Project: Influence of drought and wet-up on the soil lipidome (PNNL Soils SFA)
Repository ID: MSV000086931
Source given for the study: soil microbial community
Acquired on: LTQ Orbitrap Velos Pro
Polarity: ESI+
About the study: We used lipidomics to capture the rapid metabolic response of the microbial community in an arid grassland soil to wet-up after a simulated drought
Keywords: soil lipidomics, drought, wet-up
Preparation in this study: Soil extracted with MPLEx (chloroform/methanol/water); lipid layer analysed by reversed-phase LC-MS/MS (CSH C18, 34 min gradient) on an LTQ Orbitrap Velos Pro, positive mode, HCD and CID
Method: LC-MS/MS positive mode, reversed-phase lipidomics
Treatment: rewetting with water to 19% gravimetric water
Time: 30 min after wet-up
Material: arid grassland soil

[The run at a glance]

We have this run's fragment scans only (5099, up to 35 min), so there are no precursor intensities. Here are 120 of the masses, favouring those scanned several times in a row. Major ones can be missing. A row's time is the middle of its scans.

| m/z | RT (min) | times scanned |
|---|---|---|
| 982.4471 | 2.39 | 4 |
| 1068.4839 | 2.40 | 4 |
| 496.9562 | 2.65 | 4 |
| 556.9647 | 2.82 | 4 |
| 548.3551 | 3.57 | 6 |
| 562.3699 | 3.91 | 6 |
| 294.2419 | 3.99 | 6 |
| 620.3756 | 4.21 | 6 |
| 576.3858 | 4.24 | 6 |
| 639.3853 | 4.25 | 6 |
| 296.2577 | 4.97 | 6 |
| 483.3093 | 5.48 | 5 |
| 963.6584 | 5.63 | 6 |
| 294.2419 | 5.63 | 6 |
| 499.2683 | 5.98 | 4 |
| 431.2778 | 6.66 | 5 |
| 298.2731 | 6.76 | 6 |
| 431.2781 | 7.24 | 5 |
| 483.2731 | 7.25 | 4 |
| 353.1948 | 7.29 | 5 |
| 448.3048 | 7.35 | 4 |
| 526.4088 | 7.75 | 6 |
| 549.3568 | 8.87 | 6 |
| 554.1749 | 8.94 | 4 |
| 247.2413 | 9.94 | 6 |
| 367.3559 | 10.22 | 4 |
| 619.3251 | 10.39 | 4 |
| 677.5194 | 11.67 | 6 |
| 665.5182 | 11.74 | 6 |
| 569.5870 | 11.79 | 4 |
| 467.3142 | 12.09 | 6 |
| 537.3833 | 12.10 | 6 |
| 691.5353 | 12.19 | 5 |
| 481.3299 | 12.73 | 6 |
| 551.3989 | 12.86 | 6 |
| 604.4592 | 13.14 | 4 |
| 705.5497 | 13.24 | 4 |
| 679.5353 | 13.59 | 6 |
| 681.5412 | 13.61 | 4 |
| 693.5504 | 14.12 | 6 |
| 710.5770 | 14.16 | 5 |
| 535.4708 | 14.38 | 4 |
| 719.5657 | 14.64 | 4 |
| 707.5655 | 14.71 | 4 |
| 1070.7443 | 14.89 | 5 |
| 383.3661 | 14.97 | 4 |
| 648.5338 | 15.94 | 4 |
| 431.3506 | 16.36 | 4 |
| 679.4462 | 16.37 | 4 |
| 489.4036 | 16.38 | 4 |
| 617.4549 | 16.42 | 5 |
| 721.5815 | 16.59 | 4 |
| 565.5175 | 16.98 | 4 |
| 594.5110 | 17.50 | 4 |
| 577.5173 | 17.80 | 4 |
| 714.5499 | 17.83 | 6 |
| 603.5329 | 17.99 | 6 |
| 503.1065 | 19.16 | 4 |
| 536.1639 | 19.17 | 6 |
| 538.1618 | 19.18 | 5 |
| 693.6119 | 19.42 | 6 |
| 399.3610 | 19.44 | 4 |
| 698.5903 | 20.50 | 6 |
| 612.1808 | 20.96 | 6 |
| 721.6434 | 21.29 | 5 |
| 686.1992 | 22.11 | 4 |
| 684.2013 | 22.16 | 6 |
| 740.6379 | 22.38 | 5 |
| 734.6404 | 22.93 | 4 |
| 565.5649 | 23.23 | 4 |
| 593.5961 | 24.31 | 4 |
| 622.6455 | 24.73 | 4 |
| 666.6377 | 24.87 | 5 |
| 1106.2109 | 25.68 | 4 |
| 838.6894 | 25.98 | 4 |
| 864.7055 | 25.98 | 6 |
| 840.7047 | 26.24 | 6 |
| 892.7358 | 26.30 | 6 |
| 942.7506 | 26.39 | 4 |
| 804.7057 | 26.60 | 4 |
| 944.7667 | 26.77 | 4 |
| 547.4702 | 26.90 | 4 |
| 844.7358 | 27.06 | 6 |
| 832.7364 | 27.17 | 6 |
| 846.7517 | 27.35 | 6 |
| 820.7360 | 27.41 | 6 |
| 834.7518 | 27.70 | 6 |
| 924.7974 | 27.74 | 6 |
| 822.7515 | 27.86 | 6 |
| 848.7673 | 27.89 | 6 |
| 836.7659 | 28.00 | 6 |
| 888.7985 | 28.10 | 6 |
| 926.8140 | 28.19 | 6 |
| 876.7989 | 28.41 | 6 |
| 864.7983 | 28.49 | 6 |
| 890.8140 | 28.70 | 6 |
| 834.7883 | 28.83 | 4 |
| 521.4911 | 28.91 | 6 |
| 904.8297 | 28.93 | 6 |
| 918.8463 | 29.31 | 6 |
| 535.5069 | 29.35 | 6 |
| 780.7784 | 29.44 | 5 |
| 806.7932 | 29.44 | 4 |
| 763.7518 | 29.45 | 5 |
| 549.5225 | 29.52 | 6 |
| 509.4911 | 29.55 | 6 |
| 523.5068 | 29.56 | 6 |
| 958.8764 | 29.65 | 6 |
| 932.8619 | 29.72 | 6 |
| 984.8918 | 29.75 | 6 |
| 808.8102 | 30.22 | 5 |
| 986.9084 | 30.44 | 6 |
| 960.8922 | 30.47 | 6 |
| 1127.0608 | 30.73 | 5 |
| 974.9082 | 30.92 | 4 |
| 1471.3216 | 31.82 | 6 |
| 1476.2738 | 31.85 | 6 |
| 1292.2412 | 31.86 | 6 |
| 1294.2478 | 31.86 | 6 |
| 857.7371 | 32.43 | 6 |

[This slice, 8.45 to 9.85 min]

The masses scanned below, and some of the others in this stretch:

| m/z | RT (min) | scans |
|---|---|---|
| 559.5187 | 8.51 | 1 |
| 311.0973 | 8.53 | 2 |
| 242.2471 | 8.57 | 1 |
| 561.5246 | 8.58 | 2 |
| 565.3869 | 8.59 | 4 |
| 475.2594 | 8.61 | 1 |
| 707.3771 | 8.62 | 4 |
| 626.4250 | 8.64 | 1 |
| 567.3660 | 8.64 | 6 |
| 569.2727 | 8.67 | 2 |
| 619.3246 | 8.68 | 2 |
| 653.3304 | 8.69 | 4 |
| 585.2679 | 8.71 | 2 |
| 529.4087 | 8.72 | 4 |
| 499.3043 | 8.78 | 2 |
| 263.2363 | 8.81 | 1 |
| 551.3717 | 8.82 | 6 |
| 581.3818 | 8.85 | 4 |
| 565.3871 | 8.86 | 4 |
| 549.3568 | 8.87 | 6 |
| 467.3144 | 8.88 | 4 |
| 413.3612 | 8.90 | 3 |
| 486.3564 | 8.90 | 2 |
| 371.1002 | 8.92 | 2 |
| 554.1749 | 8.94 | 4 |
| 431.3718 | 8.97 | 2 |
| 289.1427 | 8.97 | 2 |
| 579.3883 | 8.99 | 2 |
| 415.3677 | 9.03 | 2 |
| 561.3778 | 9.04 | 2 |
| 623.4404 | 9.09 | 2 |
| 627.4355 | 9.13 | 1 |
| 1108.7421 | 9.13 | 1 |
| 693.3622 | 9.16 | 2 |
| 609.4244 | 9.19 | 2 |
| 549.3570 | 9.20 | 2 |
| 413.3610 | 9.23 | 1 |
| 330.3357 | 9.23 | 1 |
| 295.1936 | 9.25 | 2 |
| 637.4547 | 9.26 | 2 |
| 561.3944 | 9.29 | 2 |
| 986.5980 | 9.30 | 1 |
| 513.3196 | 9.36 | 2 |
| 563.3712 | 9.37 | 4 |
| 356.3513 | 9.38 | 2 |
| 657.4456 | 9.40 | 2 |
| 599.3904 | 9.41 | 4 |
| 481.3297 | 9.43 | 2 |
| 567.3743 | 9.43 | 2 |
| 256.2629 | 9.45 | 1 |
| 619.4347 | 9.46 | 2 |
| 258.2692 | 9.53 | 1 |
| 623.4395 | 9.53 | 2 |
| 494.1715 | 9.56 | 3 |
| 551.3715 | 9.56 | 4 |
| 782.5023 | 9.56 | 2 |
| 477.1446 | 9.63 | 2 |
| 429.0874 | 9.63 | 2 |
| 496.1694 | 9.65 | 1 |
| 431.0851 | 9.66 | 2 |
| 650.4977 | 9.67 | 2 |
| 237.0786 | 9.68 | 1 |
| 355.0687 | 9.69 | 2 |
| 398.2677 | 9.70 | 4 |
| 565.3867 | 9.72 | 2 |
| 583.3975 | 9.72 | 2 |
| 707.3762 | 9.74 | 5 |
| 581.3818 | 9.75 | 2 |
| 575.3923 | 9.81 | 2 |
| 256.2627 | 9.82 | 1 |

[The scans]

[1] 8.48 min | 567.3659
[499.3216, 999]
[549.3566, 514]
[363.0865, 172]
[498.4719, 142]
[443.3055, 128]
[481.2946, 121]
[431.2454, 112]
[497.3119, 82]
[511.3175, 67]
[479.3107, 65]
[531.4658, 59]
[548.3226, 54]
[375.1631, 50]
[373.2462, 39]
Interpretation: Neutral losses: H2O to 549.3566. Likely formula C35H50O6 ([M+H]+, ion C35H51O6+). This scan alone may not settle the call. Confidence 0.79.

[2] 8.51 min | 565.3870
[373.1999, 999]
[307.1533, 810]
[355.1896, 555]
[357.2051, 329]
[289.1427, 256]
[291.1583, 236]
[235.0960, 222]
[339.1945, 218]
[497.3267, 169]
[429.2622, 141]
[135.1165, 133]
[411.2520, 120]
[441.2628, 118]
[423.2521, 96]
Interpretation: Ion formula probably C36H53O5+. Confidence 0.88. Class: Prenol lipids.

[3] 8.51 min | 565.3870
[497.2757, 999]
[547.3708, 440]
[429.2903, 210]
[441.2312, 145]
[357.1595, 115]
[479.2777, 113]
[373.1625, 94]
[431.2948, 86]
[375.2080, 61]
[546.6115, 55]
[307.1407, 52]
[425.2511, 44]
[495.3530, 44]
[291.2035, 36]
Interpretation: Ion formula probably C36H53O5+. This scan alone may not settle the call. Much of the strong signal is not assigned to this ion.

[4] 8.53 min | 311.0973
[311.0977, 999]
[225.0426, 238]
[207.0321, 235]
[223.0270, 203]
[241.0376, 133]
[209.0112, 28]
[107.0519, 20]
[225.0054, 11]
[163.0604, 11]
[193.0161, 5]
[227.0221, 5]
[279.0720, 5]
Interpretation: Likely siloxane background ion. Confidence 0.95.

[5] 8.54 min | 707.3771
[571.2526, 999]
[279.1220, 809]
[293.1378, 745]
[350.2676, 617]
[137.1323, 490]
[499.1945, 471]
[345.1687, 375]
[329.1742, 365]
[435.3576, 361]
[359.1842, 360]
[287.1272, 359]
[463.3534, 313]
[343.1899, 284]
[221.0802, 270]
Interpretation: Fragments with one fitting formula: 137.1323 C10H17+. Tentative formulas, best first: C29H59N2O17+, score 0.17.

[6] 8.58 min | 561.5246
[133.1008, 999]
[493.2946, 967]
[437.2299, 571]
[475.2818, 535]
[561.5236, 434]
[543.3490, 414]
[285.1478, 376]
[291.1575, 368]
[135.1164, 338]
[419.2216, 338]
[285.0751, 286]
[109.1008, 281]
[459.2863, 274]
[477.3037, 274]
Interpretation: Fragments with one fitting formula: 135.1164 C10H15+, 133.1008 C10H13+, 109.1008 C8H13+.

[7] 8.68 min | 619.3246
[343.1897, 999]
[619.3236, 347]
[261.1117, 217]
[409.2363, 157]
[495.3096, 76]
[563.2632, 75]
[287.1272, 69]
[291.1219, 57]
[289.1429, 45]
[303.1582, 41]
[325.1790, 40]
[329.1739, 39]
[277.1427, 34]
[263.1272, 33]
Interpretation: Tentative formulas, best first: C37H47O8+, score 0.65. The first would be C37H46O8 as [M+H]+.

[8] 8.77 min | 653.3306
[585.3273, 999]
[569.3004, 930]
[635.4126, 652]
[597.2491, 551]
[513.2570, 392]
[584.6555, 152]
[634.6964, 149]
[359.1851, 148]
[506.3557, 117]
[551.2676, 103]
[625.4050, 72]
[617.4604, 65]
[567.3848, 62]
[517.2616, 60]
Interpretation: Ion formula probably C33H50N4NaO6S+. This scan alone may not settle the call.

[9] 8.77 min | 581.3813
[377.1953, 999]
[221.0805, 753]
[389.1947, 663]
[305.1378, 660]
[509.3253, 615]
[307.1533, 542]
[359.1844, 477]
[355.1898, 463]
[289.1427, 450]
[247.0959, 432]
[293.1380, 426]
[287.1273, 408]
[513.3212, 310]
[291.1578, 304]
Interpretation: Ion formula probably C36H53O6+. Confidence 0.88.

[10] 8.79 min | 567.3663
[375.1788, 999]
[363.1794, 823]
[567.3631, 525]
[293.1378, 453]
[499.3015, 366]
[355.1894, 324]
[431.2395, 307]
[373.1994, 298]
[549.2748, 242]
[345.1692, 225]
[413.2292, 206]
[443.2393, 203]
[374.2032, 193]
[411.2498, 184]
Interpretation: Likely formula C35H50O6 ([M+H]+, ion C35H51O6+). Confidence 0.85.

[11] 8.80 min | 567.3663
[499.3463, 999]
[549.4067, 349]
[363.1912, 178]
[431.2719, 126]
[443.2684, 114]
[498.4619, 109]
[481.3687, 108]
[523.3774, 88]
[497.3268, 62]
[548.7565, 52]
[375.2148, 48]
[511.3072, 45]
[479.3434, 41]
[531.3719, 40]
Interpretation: Ion formula probably C35H51O6+. This scan alone may not settle the call.

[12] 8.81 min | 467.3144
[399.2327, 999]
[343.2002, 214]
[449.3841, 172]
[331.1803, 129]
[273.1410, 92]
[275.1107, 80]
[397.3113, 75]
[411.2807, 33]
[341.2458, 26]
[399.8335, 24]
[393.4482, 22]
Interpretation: The ion is C30H43O4+. This scan alone may not settle the call. Much of the strong signal is not assigned to this ion.

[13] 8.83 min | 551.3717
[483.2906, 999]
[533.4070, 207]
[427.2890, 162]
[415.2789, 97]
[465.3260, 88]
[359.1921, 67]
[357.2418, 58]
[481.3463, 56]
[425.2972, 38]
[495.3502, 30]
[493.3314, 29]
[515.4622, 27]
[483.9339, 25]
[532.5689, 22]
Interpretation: Ion formula probably C35H51O5+. This scan alone may not settle the call. Much of the strong signal is not assigned to this ion.

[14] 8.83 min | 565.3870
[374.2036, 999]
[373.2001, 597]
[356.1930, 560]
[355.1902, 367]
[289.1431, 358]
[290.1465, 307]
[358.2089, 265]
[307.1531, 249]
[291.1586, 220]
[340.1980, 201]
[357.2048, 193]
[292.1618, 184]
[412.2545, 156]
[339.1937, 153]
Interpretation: Ion formula probably C36H53O5+.

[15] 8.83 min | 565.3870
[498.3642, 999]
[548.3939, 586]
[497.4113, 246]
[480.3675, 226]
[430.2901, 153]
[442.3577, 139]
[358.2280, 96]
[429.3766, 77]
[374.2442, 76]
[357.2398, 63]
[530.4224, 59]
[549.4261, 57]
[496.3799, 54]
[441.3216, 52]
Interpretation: Ion formula probably C36H53O5+. This scan alone may not settle the call. Much of the strong signal is not assigned to this ion.

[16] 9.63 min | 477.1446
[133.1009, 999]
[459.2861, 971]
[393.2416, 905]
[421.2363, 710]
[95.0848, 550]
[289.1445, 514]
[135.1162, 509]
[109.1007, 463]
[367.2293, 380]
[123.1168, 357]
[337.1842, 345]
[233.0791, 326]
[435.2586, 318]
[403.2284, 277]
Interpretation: Fragments with one fitting formula: 135.1162 C10H15+, 133.1009 C10H13+, 123.1168 C9H15+, 109.1007 C8H13+, 95.0848 C7H11+.

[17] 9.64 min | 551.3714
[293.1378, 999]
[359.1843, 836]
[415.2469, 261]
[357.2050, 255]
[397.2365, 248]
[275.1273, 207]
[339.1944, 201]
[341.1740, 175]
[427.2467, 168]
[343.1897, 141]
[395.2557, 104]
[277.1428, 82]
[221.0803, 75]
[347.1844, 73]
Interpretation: Ion formula probably C35H51O5+. Confidence 0.76.

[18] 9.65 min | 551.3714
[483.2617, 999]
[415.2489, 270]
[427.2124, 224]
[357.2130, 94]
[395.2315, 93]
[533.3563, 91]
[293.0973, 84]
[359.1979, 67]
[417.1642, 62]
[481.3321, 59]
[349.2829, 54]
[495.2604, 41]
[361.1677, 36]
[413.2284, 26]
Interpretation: Ion formula probably C35H51O5+. This scan alone may not settle the call. Much of the strong signal is not assigned to this ion.

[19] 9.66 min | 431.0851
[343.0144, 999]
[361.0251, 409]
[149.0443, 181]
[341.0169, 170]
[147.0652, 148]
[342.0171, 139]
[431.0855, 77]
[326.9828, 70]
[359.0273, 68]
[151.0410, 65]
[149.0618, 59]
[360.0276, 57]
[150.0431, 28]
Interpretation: Likely metal adduct ion. Confidence 0.54.

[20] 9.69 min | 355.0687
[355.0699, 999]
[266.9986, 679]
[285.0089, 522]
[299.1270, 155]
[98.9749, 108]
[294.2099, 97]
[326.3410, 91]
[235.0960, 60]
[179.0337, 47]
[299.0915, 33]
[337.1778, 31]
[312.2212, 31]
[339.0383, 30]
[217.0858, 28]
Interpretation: Likely siloxane background ion. Confidence 0.95.

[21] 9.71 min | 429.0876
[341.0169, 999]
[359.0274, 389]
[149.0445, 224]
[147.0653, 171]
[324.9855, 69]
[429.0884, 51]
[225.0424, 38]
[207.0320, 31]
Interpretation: Likely siloxane background ion. Confidence 0.95.

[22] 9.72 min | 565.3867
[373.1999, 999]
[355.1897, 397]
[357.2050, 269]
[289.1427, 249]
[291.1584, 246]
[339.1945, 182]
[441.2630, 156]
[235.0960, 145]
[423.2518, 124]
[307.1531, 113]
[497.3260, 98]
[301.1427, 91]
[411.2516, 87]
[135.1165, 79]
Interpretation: Ion formula probably C36H53O5+. Confidence 0.88.

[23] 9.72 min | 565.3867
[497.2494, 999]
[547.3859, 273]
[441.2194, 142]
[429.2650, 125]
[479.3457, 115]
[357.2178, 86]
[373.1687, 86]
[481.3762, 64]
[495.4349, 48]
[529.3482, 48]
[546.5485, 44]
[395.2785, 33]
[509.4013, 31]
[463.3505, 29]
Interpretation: Ion formula probably C36H53O5+. This scan alone may not settle the call. Much of the strong signal is not assigned to this ion.

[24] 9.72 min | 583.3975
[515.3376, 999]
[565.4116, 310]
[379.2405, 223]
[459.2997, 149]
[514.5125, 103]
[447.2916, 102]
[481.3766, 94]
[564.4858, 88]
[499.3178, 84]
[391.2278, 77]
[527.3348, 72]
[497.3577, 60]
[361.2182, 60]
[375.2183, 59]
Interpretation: Likely formula C36H54O6 ([M+H]+, ion C36H55O6+). This scan alone may not settle the call. Confidence 0.85.

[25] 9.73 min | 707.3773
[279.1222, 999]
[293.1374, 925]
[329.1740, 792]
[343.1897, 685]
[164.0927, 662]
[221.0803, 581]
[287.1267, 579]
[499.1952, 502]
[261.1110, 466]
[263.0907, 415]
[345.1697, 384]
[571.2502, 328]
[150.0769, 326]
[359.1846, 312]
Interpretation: Fragments with one fitting formula: 164.0927 C7H10N5+, 150.0769 C6H8N5+.

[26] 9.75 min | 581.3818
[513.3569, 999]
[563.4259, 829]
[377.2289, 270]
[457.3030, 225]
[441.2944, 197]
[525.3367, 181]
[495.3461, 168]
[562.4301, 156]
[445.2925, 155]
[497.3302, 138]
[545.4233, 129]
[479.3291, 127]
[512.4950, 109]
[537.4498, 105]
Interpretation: Ion formula probably C36H53O6+. This scan alone may not settle the call.

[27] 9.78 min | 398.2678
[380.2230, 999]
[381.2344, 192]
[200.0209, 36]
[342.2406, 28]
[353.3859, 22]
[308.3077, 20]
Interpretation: Ion formula probably C25H36NO3+. This scan alone may not settle the call. Much of the strong signal is not assigned to this ion.

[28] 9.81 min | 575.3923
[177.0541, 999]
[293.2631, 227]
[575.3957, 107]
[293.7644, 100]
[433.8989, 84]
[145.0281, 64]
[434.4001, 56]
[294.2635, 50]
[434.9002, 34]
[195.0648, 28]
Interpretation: Tentatively COc1cc(C=CC(=O)OCC2COC(=O)CCCCCCCCCCCCCCCCCCCCO2)ccc1O (C34H54O7, [M+H]+). Confidence 0.54.
Candidates for C34H54O7 [M+H]+, with the chance of each: 0.54 COc1cc(C=CC(=O)OCC2COC(=O)CCCCCCCCCCCCCCCCCCCCO2)ccc1O | 0.46 something else

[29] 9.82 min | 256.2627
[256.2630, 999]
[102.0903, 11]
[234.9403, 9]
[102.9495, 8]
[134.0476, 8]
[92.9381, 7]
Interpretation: Likely formula C16H33NO ([M+H]+, ion C16H34NO+).

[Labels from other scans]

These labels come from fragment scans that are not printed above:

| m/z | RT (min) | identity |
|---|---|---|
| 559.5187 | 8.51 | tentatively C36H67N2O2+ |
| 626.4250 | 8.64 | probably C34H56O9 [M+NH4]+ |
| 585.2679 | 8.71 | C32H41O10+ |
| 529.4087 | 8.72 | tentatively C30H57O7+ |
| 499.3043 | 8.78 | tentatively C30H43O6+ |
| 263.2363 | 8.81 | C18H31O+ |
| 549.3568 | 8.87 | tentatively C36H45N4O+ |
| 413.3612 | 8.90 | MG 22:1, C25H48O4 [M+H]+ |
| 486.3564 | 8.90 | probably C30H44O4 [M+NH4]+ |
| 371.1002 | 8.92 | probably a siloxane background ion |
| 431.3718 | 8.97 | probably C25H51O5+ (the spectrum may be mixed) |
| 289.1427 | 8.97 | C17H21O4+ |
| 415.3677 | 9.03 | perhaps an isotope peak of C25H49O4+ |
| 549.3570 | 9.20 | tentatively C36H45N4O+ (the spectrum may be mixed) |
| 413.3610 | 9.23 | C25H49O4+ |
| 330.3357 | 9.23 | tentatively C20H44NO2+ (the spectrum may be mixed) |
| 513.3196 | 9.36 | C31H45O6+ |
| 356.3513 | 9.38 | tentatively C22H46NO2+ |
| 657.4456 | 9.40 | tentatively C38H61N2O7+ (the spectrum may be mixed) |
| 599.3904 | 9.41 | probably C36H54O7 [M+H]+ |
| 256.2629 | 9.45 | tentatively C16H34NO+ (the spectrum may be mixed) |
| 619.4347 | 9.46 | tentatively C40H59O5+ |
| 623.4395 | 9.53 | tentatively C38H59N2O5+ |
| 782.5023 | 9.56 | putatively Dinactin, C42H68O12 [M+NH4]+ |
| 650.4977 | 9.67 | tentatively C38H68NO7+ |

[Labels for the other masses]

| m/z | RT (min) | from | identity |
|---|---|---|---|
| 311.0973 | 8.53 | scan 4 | probably a siloxane background ion |
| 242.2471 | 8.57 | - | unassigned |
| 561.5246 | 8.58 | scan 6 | unassigned |
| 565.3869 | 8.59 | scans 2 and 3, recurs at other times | tentatively C36H53O5+ (perhaps background, or a peak's tail) |
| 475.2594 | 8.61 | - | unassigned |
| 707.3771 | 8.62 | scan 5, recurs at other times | unassigned (perhaps background, or a peak's tail) |
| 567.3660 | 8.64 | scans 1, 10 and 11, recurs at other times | probably C35H50O6 [M+H]+ (perhaps background, or a peak's tail) |
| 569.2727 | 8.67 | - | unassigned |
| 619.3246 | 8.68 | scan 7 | unassigned |
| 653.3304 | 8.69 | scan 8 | tentatively C33H50N4NaO6S+ |
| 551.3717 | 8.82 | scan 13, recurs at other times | tentatively C35H51O5+ (the spectrum may be mixed) (perhaps background, or a peak's tail) |
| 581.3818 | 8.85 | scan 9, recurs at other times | tentatively C36H53O6+ (perhaps background, or a peak's tail) |
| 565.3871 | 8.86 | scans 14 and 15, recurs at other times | tentatively C36H53O5+ (perhaps background, or a peak's tail) |
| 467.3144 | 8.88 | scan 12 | probably C30H43O4+ (the spectrum may be mixed) |
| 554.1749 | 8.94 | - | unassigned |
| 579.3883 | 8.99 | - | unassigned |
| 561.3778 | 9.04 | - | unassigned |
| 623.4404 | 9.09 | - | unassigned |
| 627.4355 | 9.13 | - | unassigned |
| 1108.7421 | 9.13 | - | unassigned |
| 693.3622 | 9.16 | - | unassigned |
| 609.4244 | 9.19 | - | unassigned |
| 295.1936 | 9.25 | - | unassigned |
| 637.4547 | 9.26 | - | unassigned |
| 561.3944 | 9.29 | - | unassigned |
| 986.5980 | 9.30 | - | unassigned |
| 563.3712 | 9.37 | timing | probably [M+H-2H2O]+ of the molecule that gives 599.3904 (C36H54O7) |
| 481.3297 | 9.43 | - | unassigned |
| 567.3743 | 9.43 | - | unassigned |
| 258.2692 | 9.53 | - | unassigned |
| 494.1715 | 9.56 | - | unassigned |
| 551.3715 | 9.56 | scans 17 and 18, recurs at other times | tentatively C35H51O5+ (perhaps background, or a peak's tail) |
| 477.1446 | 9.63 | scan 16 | unassigned |
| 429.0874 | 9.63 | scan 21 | probably a siloxane background ion |
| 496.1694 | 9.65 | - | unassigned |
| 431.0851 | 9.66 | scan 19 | probably a metal adduct ion |
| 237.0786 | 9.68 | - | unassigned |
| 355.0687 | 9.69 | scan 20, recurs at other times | probably a siloxane background ion (perhaps background, or a peak's tail) |
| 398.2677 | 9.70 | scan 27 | tentatively C25H36NO3+ (the spectrum may be mixed) |
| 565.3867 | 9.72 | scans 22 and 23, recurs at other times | tentatively C36H53O5+ (perhaps background, or a peak's tail) |
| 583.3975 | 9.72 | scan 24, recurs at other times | probably C36H54O6 [M+H]+ (perhaps background, or a peak's tail) |
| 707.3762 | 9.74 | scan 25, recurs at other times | unassigned (perhaps background, or a peak's tail) |
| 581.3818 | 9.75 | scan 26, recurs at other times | tentatively C36H53O6+ (perhaps background, or a peak's tail) |
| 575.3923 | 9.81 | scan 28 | tentatively COc1cc(C=CC(=O)OCC2COC(=O)CCCCCCCCCCCCCCCCCCCCO2)ccc1O, C34H54O7 [M+H]+ |
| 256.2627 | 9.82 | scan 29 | probably C16H33NO [M+H]+ |

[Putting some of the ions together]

- At 9.41 min, 2 masses probably come from one molecule, C36H54O7: 599.3904 [M+H]+ and 563.3712 [M+H-2H2O]+.